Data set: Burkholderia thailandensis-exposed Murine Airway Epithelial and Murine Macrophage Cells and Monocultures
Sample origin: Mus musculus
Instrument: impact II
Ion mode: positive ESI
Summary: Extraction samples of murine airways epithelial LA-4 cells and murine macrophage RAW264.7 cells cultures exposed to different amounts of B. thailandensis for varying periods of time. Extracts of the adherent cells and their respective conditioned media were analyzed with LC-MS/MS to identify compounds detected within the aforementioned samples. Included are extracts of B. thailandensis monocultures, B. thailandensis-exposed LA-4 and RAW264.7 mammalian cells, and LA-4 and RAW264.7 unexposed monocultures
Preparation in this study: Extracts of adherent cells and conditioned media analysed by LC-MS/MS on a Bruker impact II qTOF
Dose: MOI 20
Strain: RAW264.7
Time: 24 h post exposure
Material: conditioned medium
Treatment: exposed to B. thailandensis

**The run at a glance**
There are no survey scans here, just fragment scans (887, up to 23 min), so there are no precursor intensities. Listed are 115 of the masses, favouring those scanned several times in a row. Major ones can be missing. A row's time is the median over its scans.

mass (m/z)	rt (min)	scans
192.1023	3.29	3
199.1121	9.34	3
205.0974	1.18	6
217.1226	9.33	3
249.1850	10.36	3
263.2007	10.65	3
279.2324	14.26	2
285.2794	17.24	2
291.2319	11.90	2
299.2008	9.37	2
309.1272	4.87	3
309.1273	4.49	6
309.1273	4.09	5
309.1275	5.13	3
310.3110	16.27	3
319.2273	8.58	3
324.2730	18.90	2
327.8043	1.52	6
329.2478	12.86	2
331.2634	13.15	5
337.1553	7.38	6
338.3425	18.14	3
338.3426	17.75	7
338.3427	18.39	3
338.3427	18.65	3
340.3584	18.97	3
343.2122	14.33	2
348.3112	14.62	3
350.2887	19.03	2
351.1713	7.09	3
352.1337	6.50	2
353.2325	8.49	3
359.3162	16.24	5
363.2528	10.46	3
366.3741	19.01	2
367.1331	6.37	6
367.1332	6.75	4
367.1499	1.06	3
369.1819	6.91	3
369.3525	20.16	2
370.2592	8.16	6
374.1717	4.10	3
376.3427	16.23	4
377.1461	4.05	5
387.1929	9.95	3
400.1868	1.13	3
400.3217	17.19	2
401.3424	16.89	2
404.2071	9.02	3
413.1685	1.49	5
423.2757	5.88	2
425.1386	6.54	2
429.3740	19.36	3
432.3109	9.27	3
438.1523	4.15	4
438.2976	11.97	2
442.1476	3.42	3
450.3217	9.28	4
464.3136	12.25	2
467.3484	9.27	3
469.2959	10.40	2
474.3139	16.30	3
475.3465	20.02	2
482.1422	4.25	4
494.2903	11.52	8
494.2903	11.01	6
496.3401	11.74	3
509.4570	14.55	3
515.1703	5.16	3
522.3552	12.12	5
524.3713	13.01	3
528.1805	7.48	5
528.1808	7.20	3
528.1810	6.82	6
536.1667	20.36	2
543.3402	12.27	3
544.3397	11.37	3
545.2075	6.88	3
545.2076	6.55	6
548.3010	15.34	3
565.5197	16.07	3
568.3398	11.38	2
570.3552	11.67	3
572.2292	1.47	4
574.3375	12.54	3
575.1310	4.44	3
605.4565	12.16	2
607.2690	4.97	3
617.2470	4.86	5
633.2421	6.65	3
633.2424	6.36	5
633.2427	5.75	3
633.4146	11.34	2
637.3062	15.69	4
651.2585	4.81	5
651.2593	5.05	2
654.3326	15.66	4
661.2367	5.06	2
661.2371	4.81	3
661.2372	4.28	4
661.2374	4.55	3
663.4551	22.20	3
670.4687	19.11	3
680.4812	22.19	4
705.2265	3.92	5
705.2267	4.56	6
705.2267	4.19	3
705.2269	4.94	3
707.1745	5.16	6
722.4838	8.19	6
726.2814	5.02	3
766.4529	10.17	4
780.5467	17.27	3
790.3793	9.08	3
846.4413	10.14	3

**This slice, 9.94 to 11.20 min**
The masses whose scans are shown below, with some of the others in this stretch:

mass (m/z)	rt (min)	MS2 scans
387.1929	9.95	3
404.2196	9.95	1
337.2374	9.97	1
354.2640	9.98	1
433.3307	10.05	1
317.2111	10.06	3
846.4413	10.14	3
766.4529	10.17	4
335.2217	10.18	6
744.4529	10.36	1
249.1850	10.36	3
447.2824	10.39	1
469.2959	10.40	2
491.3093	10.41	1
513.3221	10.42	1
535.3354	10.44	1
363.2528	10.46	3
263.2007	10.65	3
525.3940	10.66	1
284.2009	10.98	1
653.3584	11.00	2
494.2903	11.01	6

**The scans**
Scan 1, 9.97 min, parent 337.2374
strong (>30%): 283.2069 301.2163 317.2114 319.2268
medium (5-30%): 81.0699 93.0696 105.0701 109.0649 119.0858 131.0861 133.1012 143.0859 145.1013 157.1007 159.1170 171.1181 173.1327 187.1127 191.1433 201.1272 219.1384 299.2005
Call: The ion is C20H33O4+. Confidence 1.00.
Candidates, with the chance of each: PGB1, CCCCCC(O)C=CC1=C(CCCCCCC(=O)O)C(=O)CC1 as [M+H]+ (48%); CCCCCC(O)CC=C1C(=O)CC(O)C1CCCCCCC(=O)O as [M+H-H2O]+ (5%); other (47%)
Peak assignments: 319.2268 C20H31O3+ (loss of H2O); 301.2163 C20H29O2+ (loss of 2 H2O); 283.2069 C20H27O+ (loss of 3 H2O); 219.1384 C14H19O2+; 191.1433 C13H19O+; 173.1327 C13H17+; 159.1170 C12H15+; 157.1007 C12H13+; 145.1013 C11H13+; 143.0859 C11H11+; 133.1012 C10H13+; 131.0861 C10H11+; 119.0858 C9H11+; 109.0649 C7H9O+; 105.0701 C8H9+; 93.0696 C7H9+; 81.0699 C6H9+

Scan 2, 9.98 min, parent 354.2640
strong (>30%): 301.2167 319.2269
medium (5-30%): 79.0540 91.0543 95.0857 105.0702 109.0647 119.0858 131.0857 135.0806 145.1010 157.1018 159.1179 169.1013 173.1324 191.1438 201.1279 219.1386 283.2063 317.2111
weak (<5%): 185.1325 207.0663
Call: Likely formula C20H32O4 ([M+NH4]+, ion C20H36NO4+). Confidence 0.98.
Candidates for C20H32O4 [M+NH4]+, with the chance of each: Prostaglandin A1, CCCCCC(O)C=CC1C=CC(=O)C1CCCCCCC(=O)O (47%); CCCCCC(O)C=CC1=C(CCCCCCC(=O)O)CCC1=O (18%); 8-[2-oxo-5-[(E)-3-oxohept-1-enyl]cyclopentyl]octanoic acid, CCCCC(=O)C=CC1CCC(=O)C1CCCCCCCC(=O)O (4%); other (31%)
Peak assignments: 319.2269 C20H31O3+ (loss of H2O + NH3); 301.2167 C20H29O2+ (loss of 2 H2O + NH3); 283.2063 C20H27O+; 191.1438 C13H19O+; 185.1325 C14H17+; 173.1324 C13H17+; 169.1013 C13H13+; 159.1179 C12H15+; 157.1018 C12H13+; 145.1010 C11H13+; 135.0806 C9H11O+; 131.0857 C10H11+; 119.0858 C9H11+; 109.0647 C7H9O+; 105.0702 C8H9+; 95.0857 C7H11+; 91.0543 C7H7+; 79.0540 C6H7+

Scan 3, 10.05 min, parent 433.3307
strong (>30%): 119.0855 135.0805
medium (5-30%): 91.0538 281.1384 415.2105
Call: Tentative composition C27H45O4+. Confidence 0.52.
Peak assignments: 135.0805 C9H11O+; 119.0855 C9H11+; 91.0538 C7H7+

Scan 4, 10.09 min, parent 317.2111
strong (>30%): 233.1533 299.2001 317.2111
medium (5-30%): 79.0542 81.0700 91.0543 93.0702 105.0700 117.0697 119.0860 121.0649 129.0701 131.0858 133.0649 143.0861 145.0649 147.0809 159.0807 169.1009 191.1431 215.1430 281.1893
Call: The ion is C20H29O3+. Confidence 1.00.
Peak assignments: 317.2111 C20H29O3+ (precursor); 299.2001 C20H27O2+ (loss of H2O); 281.1893 C20H25O+ (loss of 2 H2O); 233.1533 C15H21O2+ (loss of C5H8O); 215.1430 C15H19O+; 191.1431 C13H19O+; 169.1009 C13H13+; 159.0807 C11H11O+; 147.0809 C10H11O+; 145.0649 C10H9O+; 143.0861 C11H11+; 133.0649 C9H9O+; 131.0858 C10H11+; 129.0701 C10H9+; 121.0649 C8H9O+; 119.0860 C9H11+; 117.0697 C9H9+; 105.0700 C8H9+; 93.0702 C7H9+; 91.0543 C7H7+; 81.0700 C6H9+; 79.0542 C6H7+

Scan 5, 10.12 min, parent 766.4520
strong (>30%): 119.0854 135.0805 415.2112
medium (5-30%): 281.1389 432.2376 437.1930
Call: Small ions: 135.0805 C9H11O+, 119.0854 C9H11+.

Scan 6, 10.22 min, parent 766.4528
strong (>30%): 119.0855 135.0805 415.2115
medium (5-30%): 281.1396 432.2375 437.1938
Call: Small ions: 135.0805 C9H11O+, 119.0855 C9H11+.

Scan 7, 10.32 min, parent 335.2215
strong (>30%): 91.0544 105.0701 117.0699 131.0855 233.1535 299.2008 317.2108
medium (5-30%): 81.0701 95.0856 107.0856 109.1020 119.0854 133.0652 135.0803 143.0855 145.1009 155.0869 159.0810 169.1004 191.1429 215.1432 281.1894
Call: [M+H-H2O]+ of C20H32O5; best candidate, uncertain: PGD2 (LMFA03010004), CCCCCC(O)C=CC1C(=O)CC(O)C1CC=CCCCC(=O)O. Confidence 0.58.
Candidates for C20H32O5 [M+H-H2O]+, with the chance of each: PGD2 (LMFA03010004), CCCCCC(O)C=CC1C(=O)CC(O)C1CC=CCCCC(=O)O (58%); CCCCC(O)CC=CC1C(O)CC(=O)C1CC=CCCCC(=O)O (6%); Prostaglandin H2, CCCCCC(O)C=CC1C2CC(OO2)C1CC=CCCCC(=O)O (5%); CCCCCCC(O)C=CC1C(=O)CC(O)C1C=CCCCC(=O)O (3%); other (28%)
Peak assignments: 317.2108 C20H29O3+ (loss of H2O); 299.2008 C20H27O2+ (loss of 2 H2O); 281.1894 C20H25O+ (loss of 3 H2O); 233.1535 C15H21O2+; 215.1432 C15H19O+; 191.1429 C13H19O+; 159.0810 C11H11O+; 145.1009 C11H13+; 143.0855 C11H11+; 135.0803 C9H11O+; 133.0652 C9H9O+; 131.0855 C10H11+; 119.0854 C9H11+; 117.0699 C9H9+; 109.1020 C8H13+; 107.0856 C8H11+; 105.0701 C8H9+; 95.0856 C7H11+; 91.0544 C7H7+; 81.0701 C6H9+

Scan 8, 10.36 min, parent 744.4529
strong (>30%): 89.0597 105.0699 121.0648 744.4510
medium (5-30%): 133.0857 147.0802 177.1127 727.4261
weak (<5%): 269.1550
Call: Likely formula C38H62O13 ([M+NH4]+, ion C38H66NO13+). Confidence 0.87.
Peak assignments: 744.4510 C38H66NO13+ (precursor); 727.4261 C38H63O13+ (loss of NH3); 269.1550 C18H21O2+; 177.1127 C8H17O4+; 147.0802 C10H11O+; 133.0857 C6H13O3+; 121.0648 C8H9O+; 105.0699 C8H9+; 89.0597 C4H9O2+

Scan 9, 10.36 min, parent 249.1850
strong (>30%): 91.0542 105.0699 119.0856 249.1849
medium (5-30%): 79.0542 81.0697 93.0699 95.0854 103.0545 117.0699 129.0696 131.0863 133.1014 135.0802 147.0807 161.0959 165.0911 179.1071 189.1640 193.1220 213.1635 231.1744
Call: The ion is C16H25O2+. Confidence 1.00.
Peak assignments: 249.1849 C16H25O2+ (precursor); 231.1744 C16H23O+ (loss of H2O); 213.1635 C16H21+ (loss of 2 H2O); 193.1220 C12H17O2+ (loss of C4H8); 189.1640 C14H21+ (loss of C2H4O2); 179.1071 C11H15O2+ (loss of C5H10); 165.0911 C10H13O2+ (loss of C6H12); 161.0959 C11H13O+ (loss of C5H12O); 147.0807 C10H11O+; 135.0802 C9H11O+; 133.1014 C10H13+; 131.0863 C10H11+; 129.0696 C10H9+; 119.0856 C9H11+; 117.0699 C9H9+; 105.0699 C8H9+; 103.0545 C8H7+; 95.0854 C7H11+; 93.0699 C7H9+; 91.0542 C7H7+; 81.0697 C6H9+; 79.0542 C6H7+

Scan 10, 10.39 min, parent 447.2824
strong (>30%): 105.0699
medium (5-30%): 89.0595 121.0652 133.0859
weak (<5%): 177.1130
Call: Ranked ion formulas (unconfirmed): C20H39N4O7+ 0.10. Small ions: 121.0652 C8H9O+, 105.0699 C8H9+, 89.0595 C4H9O2+.

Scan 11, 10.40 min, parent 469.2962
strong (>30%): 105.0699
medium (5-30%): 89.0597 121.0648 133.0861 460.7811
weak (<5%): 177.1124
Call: Small ions: 133.0861 C6H13O3+, 121.0648 C8H9O+, 105.0699 C8H9+, 89.0597 C4H9O2+.

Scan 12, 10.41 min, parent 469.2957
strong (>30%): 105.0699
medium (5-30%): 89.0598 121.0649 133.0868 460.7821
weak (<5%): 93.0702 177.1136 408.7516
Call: Small ions: 133.0868 C6H13O3+, 121.0649 C8H9O+, 105.0699 C8H9+, 89.0598 C4H9O2+.

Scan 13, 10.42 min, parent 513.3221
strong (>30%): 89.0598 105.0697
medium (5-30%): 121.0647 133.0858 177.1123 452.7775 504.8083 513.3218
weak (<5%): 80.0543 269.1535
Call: Small ions: 105.0697 C8H9+, 89.0598 C4H9O2+.

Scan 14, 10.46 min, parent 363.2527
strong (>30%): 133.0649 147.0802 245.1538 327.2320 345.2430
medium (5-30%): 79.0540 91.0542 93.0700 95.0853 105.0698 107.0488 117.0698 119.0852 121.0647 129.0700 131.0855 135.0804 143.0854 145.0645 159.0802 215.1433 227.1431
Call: The ion is C22H35O4+. Confidence 1.00.
Peak assignments: 345.2430 C22H33O3+ (loss of H2O); 327.2320 C22H31O2+ (loss of 2 H2O); 245.1538 C16H21O2+; 215.1433 C15H19O+; 159.0802 C11H11O+; 147.0802 C10H11O+; 145.0645 C10H9O+; 143.0854 C11H11+; 135.0804 C9H11O+; 133.0649 C9H9O+; 131.0855 C10H11+; 129.0700 C10H9+; 121.0647 C8H9O+; 119.0852 C9H11+; 117.0698 C9H9+; 107.0488 C7H7O+; 105.0698 C8H9+; 95.0853 C7H11+; 93.0700 C7H9+; 91.0542 C7H7+; 79.0540 C6H7+

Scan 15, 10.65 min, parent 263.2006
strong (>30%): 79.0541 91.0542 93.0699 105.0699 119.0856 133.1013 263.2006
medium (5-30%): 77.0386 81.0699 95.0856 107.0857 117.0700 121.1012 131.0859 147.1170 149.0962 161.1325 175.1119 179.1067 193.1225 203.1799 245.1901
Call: The ion is C17H27O2+. Confidence 1.00.
Peak assignments: 263.2006 C17H27O2+ (precursor); 245.1901 C17H25O+ (loss of H2O); 203.1799 C15H23+ (loss of C2H4O2); 193.1225 C12H17O2+ (loss of C5H10); 179.1067 C11H15O2+ (loss of C6H12); 175.1119 C12H15O+ (loss of C5H12O); 161.1325 C12H17+; 149.0962 C10H13O+; 147.1170 C11H15+; 133.1013 C10H13+; 131.0859 C10H11+; 121.1012 C9H13+; 119.0856 C9H11+; 117.0700 C9H9+; 107.0857 C8H11+; 105.0699 C8H9+; 95.0856 C7H11+; 93.0699 C7H9+; 91.0542 C7H7+; 81.0699 C6H9+; 79.0541 C6H7+; 77.0386 C6H5+

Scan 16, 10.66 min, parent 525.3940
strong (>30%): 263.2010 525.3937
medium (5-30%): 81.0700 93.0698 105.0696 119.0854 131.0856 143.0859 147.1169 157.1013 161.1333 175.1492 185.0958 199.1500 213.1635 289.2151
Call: Tentative composition C34H53O4+. Confidence 0.87.
Peak assignments: 525.3937 C34H53O4+ (precursor); 263.2010 C17H27O2+; 213.1635 C16H21+; 185.0958 C13H13O+; 175.1492 C13H19+; 161.1333 C12H17+; 157.1013 C12H13+; 147.1169 C11H15+; 143.0859 C11H11+; 131.0856 C10H11+; 119.0854 C9H11+; 105.0696 C8H9+; 93.0698 C7H9+; 81.0700 C6H9+

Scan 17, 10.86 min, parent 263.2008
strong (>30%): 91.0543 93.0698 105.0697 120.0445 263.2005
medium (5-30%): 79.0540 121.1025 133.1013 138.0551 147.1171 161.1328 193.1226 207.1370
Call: The ion is C17H27O2+. Confidence 1.00.
Peak assignments: 263.2005 C17H27O2+ (precursor); 193.1226 C12H17O2+ (loss of C5H10); 161.1328 C12H17+; 147.1171 C11H15+; 133.1013 C10H13+; 105.0697 C8H9+; 93.0698 C7H9+; 91.0543 C7H7+; 79.0540 C6H7+

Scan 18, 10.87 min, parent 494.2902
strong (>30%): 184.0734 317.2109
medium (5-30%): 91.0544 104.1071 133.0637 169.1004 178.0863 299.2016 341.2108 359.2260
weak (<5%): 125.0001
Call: Small ions: 104.1071 C5H14NO+, 91.0544 C7H7+.

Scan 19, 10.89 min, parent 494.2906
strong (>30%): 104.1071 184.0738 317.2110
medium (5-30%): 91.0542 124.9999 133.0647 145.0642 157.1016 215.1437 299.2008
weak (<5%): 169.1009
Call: Small ions: 157.1016 C12H13+, 104.1071 C5H14NO+, 91.0542 C7H7+.

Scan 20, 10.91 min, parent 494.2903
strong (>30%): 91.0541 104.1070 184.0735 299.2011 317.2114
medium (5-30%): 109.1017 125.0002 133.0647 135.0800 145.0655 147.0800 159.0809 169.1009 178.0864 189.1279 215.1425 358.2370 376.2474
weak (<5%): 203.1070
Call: Ranked ion formulas (unconfirmed): C30H40NO5+ 0.84. If right, neutral C30H39NO5, [M+H]+. Assuming C30H40NO5+: fragment formulas: 376.2474 C22H34NO4+, 358.2370 C22H32NO3+, 317.2114 C20H29O3+, 299.2011 C20H27O2+, 215.1425 C15H19O+, 203.1070 C13H15O2+, 189.1279 C13H17O+, 178.0864 C10H12NO2+, 169.1009 C13H13+, 159.0809 C11H11O+, 147.0800 C10H11O+, 145.0655 C10H9O+, 135.0800 C9H11O+, 133.0647 C9H9O+, 109.1017 C8H13+, 104.1070 C5H14NO+, 91.0541 C7H7+.

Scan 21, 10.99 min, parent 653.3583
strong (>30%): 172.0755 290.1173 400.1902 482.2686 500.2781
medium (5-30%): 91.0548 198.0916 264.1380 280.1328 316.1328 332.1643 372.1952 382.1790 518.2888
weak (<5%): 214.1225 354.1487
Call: Ranked ion formulas (unconfirmed): C40H49N2O6+ 0.15. Small ions: 91.0548 C7H7+.

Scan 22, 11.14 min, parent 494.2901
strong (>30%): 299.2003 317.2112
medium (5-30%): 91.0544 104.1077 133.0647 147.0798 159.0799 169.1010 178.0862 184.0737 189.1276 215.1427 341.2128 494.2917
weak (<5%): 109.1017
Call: Ranked ion formulas (unconfirmed): C30H40NO5+ 0.84. If right, neutral C30H39NO5, [M+H]+. Assuming C30H40NO5+: assigned ions: 341.2128 C22H29O3+, 317.2112 C20H29O3+, 299.2003 C20H27O2+, 215.1427 C15H19O+, 189.1276 C13H17O+, 178.0862 C10H12NO2+, 169.1010 C13H13+, 159.0799 C11H11O+, 147.0798 C10H11O+, 133.0647 C9H9O+, 109.1017 C8H13+, 104.1077 C5H14NO+, 91.0544 C7H7+.

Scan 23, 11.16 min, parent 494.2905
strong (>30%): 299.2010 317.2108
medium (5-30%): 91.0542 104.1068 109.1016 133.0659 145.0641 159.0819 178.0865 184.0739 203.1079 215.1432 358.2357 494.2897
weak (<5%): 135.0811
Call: Small ions: 109.1016 C8H13+, 104.1068 C5H14NO+, 91.0542 C7H7+.

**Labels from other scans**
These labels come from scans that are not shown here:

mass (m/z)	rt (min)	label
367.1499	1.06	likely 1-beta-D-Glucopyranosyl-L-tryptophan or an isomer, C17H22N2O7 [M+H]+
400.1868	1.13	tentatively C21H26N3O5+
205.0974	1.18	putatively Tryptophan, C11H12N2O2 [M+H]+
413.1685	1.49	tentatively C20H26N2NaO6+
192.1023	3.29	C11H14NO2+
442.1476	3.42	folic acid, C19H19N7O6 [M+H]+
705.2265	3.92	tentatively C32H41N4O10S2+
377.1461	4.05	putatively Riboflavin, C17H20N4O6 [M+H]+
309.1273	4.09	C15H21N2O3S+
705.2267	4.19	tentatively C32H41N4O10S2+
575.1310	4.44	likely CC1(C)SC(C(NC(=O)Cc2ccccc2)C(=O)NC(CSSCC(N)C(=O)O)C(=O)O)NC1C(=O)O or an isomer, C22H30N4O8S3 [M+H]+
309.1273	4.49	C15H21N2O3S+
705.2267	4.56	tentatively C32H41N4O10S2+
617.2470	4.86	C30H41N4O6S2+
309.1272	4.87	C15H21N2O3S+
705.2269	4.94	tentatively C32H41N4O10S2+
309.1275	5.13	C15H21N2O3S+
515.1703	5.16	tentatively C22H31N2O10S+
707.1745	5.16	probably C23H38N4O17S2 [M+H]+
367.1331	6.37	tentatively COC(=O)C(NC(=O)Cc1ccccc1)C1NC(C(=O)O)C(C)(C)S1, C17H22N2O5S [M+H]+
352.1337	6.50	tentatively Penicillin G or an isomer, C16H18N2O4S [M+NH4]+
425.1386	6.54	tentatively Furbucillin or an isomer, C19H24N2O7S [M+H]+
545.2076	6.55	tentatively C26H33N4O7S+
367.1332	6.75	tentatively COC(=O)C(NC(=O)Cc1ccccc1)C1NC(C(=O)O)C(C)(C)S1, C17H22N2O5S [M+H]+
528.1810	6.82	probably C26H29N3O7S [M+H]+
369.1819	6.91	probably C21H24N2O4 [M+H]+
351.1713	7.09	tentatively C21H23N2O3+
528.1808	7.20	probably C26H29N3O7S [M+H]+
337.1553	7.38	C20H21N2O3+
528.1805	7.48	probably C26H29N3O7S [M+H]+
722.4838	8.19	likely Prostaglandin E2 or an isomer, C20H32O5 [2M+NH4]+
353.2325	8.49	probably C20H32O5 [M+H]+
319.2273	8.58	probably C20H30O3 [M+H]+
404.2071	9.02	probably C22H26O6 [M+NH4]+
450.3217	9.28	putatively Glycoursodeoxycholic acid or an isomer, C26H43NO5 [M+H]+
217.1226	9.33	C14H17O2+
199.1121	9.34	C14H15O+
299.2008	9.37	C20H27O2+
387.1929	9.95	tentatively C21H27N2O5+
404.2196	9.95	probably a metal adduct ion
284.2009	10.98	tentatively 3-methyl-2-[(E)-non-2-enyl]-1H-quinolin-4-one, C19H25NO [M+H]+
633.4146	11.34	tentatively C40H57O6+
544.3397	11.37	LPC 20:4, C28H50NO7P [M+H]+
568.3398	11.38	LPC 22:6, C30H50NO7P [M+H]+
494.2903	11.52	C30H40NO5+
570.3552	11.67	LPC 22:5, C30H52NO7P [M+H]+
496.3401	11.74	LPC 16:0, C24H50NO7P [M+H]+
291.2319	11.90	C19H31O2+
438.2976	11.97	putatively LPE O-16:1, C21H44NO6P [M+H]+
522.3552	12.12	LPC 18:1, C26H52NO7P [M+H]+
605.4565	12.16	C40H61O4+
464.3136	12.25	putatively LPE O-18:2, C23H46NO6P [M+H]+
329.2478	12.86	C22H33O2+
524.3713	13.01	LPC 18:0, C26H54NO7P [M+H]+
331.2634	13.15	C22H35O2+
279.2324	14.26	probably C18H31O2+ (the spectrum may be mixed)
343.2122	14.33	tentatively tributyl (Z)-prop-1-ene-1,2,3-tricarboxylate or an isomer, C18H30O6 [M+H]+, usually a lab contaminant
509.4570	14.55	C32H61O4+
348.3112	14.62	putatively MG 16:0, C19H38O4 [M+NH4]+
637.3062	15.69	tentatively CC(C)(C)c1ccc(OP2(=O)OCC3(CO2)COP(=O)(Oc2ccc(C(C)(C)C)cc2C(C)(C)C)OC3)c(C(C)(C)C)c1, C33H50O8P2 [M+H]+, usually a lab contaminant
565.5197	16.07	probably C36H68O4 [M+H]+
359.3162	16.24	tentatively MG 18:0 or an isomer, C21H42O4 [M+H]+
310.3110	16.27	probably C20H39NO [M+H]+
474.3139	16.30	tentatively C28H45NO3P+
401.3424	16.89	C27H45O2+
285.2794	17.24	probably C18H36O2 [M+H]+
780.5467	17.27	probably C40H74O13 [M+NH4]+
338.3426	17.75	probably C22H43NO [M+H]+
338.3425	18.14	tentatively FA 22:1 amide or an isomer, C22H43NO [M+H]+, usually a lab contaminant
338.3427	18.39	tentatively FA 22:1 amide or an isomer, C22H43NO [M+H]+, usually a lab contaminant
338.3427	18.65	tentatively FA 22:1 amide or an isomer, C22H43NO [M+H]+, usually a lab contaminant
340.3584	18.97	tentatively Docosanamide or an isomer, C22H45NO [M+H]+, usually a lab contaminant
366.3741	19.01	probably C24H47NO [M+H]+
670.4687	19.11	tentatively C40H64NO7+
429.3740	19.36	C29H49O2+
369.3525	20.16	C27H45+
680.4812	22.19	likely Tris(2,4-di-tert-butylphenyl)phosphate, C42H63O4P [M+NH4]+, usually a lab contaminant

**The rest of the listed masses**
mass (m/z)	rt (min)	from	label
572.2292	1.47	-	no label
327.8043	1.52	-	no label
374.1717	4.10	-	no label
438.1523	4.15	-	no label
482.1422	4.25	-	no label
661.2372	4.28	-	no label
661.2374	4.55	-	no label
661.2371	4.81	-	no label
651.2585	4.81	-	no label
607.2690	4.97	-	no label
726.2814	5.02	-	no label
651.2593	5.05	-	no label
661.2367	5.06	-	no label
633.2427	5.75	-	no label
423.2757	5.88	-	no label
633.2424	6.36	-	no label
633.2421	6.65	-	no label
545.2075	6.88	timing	probably [M+NH4]+ of the molecule that gives 528.1810 (C26H29N3O7S)
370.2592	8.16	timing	probably [M+NH4]+ of the molecule that gives 722.4838 (likely Prostaglandin E2 or an isomer)
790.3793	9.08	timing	probably [2M+NH4]+ of the molecule that gives 404.2071 (C22H26O6)
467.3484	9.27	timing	probably [M+NH4]+ of the molecule that gives 450.3217 (putatively Glycoursodeoxycholic acid or an isomer)
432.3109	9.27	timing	probably [M+H-H2O]+ of the molecule that gives 450.3217 (putatively Glycoursodeoxycholic acid or an isomer)
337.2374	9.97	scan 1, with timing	probably [M+H]+ of the molecule that gives 354.2640 (C20H32O4)
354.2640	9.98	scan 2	probably C20H32O4 [M+NH4]+
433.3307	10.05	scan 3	tentatively C27H45O4+
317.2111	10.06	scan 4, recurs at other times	C20H29O3+ (perhaps background, or a peak's tail)
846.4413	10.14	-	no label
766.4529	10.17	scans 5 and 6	no label
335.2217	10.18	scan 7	tentatively PGD2 (LMFA03010004), C20H32O5 [M+H-H2O]+
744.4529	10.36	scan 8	probably C38H62O13 [M+NH4]+
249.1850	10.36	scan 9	C16H25O2+
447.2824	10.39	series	likely an ethoxylated polymer, in a series 44.026 Da apart in neutral mass
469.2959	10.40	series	likely an ethoxylated polymer, in a series 44.026 Da apart in neutral mass
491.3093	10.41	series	likely an ethoxylated polymer, in a series 44.026 Da apart in neutral mass
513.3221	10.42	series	likely an ethoxylated polymer, in a series 44.026 Da apart in neutral mass
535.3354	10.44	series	likely an ethoxylated polymer, in a series 44.026 Da apart in neutral mass
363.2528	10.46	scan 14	C22H35O4+
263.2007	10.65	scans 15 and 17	C17H27O2+
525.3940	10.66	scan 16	tentatively C34H53O4+
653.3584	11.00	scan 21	no label
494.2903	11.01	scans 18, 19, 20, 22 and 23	no label
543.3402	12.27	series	likely an ethoxylated polymer, in a series 44.026 Da apart in neutral mass
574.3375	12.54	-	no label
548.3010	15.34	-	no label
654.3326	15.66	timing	probably [M+NH4]+ of the molecule that gives 637.3062 (C33H50O8P2), usually a lab contaminant
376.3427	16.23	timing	probably [M+NH4]+ of the molecule that gives 359.3162 (tentatively MG 18:0 or an isomer)
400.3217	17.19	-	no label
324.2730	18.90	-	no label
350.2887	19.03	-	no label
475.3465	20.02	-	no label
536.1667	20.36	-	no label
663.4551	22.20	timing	probably [M+H]+ of the molecule that gives 680.4812 (likely Tris(2,4-di-tert-butylphenyl)phosphate), usually a lab contaminant

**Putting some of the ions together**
- At 6.82 min, 2 masses probably come from one molecule, C26H29N3O7S: 528.1810 [M+H]+ and 545.2075 [M+NH4]+.
- At 8.19 min, 2 masses probably come from one molecule, likely Prostaglandin E2 or an isomer (C20H32O5): 722.4838 [2M+NH4]+ and 370.2592 [M+NH4]+.
- At 9.02 min, 2 masses probably come from one molecule, C22H26O6: 404.2071 [M+NH4]+ and 790.3793 [2M+NH4]+.
- At 9.28 min, 3 masses probably come from one molecule, putatively Glycoursodeoxycholic acid or an isomer (C26H43NO5): 450.3217 [M+H]+, 467.3484 [M+NH4]+ and 432.3109 [M+H-H2O]+.
- At 9.98 min, 2 masses probably come from one molecule, C20H32O4: 354.2640 [M+NH4]+ and 337.2374 [M+H]+.
- At 15.69 min, 2 masses probably come from one molecule, tentatively CC(C)(C)c1ccc(OP2(=O)OCC3(CO2)COP(=O)(Oc2ccc(C(C)(C)C)cc2C(C)(C)C)OC3)c(C(C)(C)C)c1 (C33H50O8P2), usually a lab contaminant: 637.3062 [M+H]+ and 654.3326 [M+NH4]+.
- At 16.24 min, 2 masses probably come from one molecule, tentatively MG 18:0 or an isomer (C21H42O4): 359.3162 [M+H]+ and 376.3427 [M+NH4]+.
- At 22.19 min, 2 masses probably come from one molecule, likely Tris(2,4-di-tert-butylphenyl)phosphate (C42H63O4P), usually a lab contaminant: 680.4812 [M+NH4]+ and 663.4551 [M+H]+.